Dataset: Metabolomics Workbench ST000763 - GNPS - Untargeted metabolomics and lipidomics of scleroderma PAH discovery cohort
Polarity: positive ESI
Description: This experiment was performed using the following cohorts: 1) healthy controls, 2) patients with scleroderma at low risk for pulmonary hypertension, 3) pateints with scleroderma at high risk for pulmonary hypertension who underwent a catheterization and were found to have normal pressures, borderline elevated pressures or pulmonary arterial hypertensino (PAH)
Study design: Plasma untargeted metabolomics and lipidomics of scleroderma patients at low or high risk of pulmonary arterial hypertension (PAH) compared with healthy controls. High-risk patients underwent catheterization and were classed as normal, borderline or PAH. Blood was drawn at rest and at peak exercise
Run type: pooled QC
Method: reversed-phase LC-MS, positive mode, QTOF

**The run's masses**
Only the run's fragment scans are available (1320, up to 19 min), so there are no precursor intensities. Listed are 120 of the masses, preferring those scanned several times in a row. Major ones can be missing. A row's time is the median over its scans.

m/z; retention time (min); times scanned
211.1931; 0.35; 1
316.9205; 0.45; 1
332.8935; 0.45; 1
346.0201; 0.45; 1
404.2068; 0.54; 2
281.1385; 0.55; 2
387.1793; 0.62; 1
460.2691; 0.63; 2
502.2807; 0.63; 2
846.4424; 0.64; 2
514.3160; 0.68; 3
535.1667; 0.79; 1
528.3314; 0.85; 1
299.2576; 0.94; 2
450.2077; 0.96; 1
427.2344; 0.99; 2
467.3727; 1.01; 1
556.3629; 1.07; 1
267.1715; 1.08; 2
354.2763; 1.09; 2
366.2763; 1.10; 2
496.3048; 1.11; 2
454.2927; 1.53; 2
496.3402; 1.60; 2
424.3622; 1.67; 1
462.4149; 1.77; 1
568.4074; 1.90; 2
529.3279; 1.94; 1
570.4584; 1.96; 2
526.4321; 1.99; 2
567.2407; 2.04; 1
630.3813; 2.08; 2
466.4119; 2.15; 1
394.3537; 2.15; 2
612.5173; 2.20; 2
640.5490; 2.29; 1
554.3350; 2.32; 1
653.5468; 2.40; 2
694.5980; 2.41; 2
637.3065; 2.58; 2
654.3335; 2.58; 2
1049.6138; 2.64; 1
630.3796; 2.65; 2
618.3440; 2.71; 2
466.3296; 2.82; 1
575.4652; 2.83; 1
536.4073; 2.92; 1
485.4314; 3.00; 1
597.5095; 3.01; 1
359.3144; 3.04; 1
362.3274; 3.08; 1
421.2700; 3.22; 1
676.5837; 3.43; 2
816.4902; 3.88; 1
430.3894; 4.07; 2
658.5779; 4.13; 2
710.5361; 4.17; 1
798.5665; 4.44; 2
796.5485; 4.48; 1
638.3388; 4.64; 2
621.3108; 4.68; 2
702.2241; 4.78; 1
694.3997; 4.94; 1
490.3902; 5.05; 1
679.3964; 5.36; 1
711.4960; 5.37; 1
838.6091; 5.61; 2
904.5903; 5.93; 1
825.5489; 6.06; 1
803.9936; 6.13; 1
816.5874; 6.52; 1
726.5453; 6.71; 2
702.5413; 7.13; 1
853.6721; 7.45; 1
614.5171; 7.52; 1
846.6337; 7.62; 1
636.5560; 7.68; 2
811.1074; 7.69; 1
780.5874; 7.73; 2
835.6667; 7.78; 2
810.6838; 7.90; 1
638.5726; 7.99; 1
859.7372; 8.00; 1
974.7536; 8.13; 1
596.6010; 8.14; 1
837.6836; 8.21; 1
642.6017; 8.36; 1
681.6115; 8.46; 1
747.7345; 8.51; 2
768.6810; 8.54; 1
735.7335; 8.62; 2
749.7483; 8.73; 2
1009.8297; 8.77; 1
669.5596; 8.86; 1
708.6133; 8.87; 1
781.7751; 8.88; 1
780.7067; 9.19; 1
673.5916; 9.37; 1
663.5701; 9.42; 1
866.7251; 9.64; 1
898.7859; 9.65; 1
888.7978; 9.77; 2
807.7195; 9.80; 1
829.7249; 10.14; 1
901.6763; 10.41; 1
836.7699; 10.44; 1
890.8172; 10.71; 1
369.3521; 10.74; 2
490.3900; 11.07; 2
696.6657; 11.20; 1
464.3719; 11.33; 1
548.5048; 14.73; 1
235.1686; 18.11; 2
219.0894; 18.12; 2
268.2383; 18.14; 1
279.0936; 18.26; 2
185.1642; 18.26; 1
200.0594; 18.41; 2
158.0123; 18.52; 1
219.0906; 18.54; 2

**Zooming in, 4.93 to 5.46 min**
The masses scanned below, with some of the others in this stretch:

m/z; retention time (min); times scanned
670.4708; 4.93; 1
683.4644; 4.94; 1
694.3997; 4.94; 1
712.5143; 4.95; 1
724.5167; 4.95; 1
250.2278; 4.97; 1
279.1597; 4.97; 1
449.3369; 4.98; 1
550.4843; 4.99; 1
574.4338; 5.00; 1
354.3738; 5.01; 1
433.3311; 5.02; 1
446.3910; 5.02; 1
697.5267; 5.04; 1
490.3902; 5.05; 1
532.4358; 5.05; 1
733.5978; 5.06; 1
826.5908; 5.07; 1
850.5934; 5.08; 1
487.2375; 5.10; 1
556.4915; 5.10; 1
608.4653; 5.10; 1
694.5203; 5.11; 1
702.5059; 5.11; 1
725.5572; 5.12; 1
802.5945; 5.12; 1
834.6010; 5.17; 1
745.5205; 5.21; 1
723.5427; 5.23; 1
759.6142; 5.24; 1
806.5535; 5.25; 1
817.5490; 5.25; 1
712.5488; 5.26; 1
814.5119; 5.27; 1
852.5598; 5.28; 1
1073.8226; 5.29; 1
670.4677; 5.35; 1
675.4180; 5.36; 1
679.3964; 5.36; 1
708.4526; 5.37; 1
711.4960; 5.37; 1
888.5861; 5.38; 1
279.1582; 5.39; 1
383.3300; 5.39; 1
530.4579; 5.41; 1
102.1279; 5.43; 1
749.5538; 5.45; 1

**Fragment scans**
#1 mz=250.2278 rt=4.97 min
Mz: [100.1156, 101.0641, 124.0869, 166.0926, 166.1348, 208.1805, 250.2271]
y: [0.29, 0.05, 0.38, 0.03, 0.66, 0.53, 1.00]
Ion C15H28N3+, likely [M+H]+ of C15H27N3; structure open. Confidence 0.85.
Peak assignments:
  m/z 124.0869 C6H10N3+
  m/z 166.1348 C9H16N3+ loss of C6H12
  m/z 208.1805 C12H22N3+ loss of C3H6
  m/z 250.2271 C15H28N3+ (precursor)

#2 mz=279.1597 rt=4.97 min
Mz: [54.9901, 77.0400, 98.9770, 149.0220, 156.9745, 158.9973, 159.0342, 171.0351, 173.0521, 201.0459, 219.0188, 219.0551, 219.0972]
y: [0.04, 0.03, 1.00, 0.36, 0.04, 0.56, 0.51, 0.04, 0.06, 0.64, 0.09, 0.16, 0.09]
Probably not a sample metabolite as such: calcium adduct ion, CaC10H27N2O4+. Confidence 0.73.

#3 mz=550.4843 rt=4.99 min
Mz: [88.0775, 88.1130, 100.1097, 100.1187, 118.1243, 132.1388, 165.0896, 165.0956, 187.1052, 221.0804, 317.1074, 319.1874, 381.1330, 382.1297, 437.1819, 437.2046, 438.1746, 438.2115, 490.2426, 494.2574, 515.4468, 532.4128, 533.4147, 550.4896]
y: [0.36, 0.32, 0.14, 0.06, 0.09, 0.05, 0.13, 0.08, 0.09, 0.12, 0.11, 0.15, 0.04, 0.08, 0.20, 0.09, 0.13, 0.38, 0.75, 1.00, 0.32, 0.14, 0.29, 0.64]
Mass differences fit H2O + NH3 to 515.4468. Low-mass fragments fit 88.1130 C5H14N+.

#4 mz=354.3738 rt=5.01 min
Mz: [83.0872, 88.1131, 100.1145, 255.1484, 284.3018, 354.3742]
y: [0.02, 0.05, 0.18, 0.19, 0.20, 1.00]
Tentative composition C23H48NO+. This scan alone may not settle the call.

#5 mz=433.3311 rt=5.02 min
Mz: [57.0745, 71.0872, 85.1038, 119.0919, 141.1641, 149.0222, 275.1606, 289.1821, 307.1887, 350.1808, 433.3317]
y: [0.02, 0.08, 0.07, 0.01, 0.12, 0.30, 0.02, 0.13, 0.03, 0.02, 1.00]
Composition C27H45O4+; not identified further. This scan alone may not settle the call.

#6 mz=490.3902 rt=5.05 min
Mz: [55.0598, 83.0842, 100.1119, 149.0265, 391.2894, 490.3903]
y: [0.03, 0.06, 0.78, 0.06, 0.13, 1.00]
Ion C30H52NO4+, likely [M+H]+ of C30H51NO4; structure open. Confidence 0.87.
Peak assignments:
  m/z 100.1119 C6H14N+
  m/z 490.3903 C30H52NO4+ (precursor)

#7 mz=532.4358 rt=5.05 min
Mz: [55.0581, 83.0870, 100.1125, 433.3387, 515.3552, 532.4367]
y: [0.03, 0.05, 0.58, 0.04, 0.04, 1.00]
Low-mass fragments fit 100.1125 C6H14N+. Candidate ion formulas, none certain: C33H58NO4+ 0.23.

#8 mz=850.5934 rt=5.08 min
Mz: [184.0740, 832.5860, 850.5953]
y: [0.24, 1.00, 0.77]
Likely the lipid PC 40:6;O (C48H84NO9P, [M+H]+). Confidence 0.86.
Peak assignments:
  m/z 184.0740 C5H15NO4P+
  m/z 832.5860 C48H83NO8P+ loss of H2O
  m/z 850.5953 C48H85NO9P+ (precursor)

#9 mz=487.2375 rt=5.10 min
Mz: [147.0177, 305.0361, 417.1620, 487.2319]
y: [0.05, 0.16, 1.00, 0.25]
Ion C24H41O6P2+, likely [M+H]+ of C24H40O6P2; structure open. This scan alone may not settle the call. Confidence 0.72.
Candidates for C24H40O6P2 [M+H]+, with the chance of each:
  CC(C)(C)COP1OCC2(CO1)COP(Oc1ccc(C(C)(C)C)cc1C(C)(C)C)OC2 (in silico): 0.15
  not listed: 0.85
Peak assignments:
  m/z 305.0361 C11H15O6P2+
  m/z 417.1620 C19H31O6P2+ loss of C5H10

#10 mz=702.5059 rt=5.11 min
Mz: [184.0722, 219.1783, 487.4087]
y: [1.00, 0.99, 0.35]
Tentative composition C38H73NO8P+. This scan alone may not settle the call.

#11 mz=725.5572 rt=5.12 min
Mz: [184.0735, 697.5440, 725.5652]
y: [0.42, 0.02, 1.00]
Likely the lipid SM 36:4;O2 (C41H77N2O6P, [M+H]+). Confidence 0.82.
Peak assignments:
  m/z 184.0735 C5H15NO4P+
  m/z 725.5652 C41H78N2O6P+ (precursor)

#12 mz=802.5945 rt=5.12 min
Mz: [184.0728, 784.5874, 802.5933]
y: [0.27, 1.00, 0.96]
Tentative composition C44H85NO9P+. This scan alone may not settle the call. Confidence 0.72.
Peak assignments:
  m/z 184.0728 C5H15NO4P+
  m/z 784.5874 C44H83NO8P+ loss of H2O
  m/z 802.5933 C44H85NO9P+ (precursor)

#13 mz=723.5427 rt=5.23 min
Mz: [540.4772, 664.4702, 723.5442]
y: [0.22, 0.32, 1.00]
A weak lead: SM 34:2;O2, C39H77N2O6P, [M+Na]+. Confidence 0.55.
Peak assignments:
  m/z 664.4702 C36H68NNaO6P+ loss of C3H9N
  m/z 723.5442 C39H77N2NaO6P+ (precursor)

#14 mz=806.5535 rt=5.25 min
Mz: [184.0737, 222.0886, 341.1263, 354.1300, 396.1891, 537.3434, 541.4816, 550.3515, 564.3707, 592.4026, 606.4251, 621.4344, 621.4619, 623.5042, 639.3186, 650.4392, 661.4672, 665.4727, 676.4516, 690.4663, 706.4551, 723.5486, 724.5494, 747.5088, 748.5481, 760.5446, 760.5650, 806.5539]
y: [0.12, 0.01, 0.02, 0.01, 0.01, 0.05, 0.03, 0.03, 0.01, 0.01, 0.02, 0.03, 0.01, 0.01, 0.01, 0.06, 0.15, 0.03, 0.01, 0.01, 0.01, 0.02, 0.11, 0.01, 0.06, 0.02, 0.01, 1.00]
Tentative composition C42H81NO11P+. Confidence 0.51.
Peak assignments:
  m/z 184.0737 C5H15NO4P+
  m/z 222.0886 C8H17NO4P+
  m/z 341.1263 C19H19NO5+•
  m/z 541.4816 C33H65O5+
  m/z 550.3515 C27H53NO8P+
  m/z 650.4392 C33H65NO9P+
  m/z 724.5494 C38H79NO9P+ loss of C4H2O2
  m/z 748.5481 C40H79NO9P+ loss of C2H2O2
  m/z 806.5539 C42H81NO11P+ (precursor)

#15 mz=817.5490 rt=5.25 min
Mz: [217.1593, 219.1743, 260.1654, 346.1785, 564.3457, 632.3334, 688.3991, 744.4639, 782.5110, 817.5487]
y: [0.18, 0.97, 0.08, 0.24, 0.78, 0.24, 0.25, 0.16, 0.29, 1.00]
Ion C48H73N4O7+, likely [M+NH4]+ of C48H69N3O7; structure open. Confidence 0.74. Likely class: Benzene and substituted derivatives.
Candidates for C48H69N3O7 [M+NH4]+, with the chance of each:
  CC(C)(C)c1cc(Cn2c(=O)n(Cc3cc(C(C)(C)C)c(O)c(C(C)(C)C)c3)c(=O)n(C(O)c3cc(C(C)(C)C)c(O)c(C(C)(C)C)c3)c2=O)cc(C(C)(C)C)c1O (in silico): 0.12
  CC(C)(C)c1cc(Cn2c(=O)n(Cc3cc(C(C)(C)C)c(O)c(C(C)(C)C)c3)c(=O)n(Cc3cc(C(C)(C)C)c(O)c(C(C)(C)CO)c3)c2=O)cc(C(C)(C)C)c1O (in silico): 0.04
  not listed: 0.84
Peak assignments:
  m/z 217.1593 C15H21O+
  m/z 219.1743 C15H23O+
  m/z 260.1654 C16H22NO2+
  m/z 564.3457 C33H46N3O5+
  m/z 632.3334 C36H46N3O7+
  m/z 688.3991 C40H54N3O7+
  m/z 744.4639 C44H62N3O7+ loss of C4H11N
  m/z 782.5110 C48H68N3O6+ loss of H2O + NH3
  m/z 817.5487 C48H73N4O7+ (precursor)

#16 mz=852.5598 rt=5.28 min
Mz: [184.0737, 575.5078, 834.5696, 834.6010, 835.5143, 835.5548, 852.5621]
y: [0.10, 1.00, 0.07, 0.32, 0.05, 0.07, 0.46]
Composition C43H83NO13P+; not identified further. This scan alone may not settle the call. Confidence 0.95.
Peak assignments:
  m/z 184.0737 C5H15NO4P+
  m/z 852.5621 C43H83NO13P+ (precursor)

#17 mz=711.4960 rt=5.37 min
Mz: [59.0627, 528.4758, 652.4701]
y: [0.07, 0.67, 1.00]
Tentative composition C42H67N2O7+. Another ion of the same compound would help confirm this. Confidence 0.78.
Peak assignments:
  m/z 652.4701 C41H64O6+•

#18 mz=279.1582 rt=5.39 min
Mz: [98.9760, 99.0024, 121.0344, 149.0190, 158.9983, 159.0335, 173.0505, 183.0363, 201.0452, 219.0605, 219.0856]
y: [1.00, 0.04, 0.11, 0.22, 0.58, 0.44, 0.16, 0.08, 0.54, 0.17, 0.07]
Probably not a sample metabolite as such: calcium adduct ion, CaC10H27N2O4+. Confidence 0.73.

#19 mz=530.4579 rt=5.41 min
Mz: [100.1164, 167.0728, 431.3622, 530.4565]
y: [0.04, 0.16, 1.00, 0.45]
Composition C34H60NO3+; not identified further. This scan alone may not settle the call.

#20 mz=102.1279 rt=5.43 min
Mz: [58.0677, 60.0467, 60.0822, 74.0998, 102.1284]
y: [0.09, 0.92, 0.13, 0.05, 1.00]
Tentative composition C6H16N+.

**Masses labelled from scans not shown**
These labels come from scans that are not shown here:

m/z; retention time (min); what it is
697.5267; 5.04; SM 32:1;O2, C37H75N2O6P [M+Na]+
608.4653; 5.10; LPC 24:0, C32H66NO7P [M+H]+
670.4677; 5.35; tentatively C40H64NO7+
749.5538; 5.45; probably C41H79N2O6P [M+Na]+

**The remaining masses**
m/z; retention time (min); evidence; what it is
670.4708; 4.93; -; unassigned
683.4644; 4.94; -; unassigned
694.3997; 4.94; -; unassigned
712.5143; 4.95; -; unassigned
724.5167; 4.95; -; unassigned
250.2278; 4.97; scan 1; probably C15H27N3 [M+H]+
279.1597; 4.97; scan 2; probably a calcium adduct ion
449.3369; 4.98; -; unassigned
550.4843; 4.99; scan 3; unassigned
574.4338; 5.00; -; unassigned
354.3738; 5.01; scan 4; tentatively C23H48NO+
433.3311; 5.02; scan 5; probably C27H45O4+
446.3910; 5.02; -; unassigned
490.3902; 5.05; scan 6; probably C30H51NO4 [M+H]+
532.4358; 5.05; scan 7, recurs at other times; unassigned (perhaps background, or a peak's tail)
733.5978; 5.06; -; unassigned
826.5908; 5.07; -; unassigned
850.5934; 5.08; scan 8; likely PC 40:6;O, C48H84NO9P [M+H]+
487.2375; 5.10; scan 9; probably C24H40O6P2 [M+H]+
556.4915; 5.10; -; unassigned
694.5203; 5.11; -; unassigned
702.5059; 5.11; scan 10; tentatively C38H73NO8P+
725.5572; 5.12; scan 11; likely SM 36:4;O2, C41H77N2O6P [M+H]+
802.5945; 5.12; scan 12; tentatively C44H85NO9P+
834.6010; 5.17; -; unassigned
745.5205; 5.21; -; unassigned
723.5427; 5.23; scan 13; tentatively SM 34:2;O2, C39H77N2O6P [M+Na]+
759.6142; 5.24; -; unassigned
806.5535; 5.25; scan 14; tentatively C42H81NO11P+
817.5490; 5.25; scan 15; probably C48H69N3O7 [M+NH4]+
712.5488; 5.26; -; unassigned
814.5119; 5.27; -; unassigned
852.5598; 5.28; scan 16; probably C43H83NO13P+
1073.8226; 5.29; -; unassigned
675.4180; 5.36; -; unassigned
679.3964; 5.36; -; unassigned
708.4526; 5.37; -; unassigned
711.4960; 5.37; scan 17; tentatively C42H67N2O7+
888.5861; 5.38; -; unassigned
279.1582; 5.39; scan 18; probably a calcium adduct ion
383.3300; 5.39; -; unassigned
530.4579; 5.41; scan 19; probably C34H60NO3+
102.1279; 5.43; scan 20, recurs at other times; tentatively C6H16N+ (perhaps background, or a peak's tail)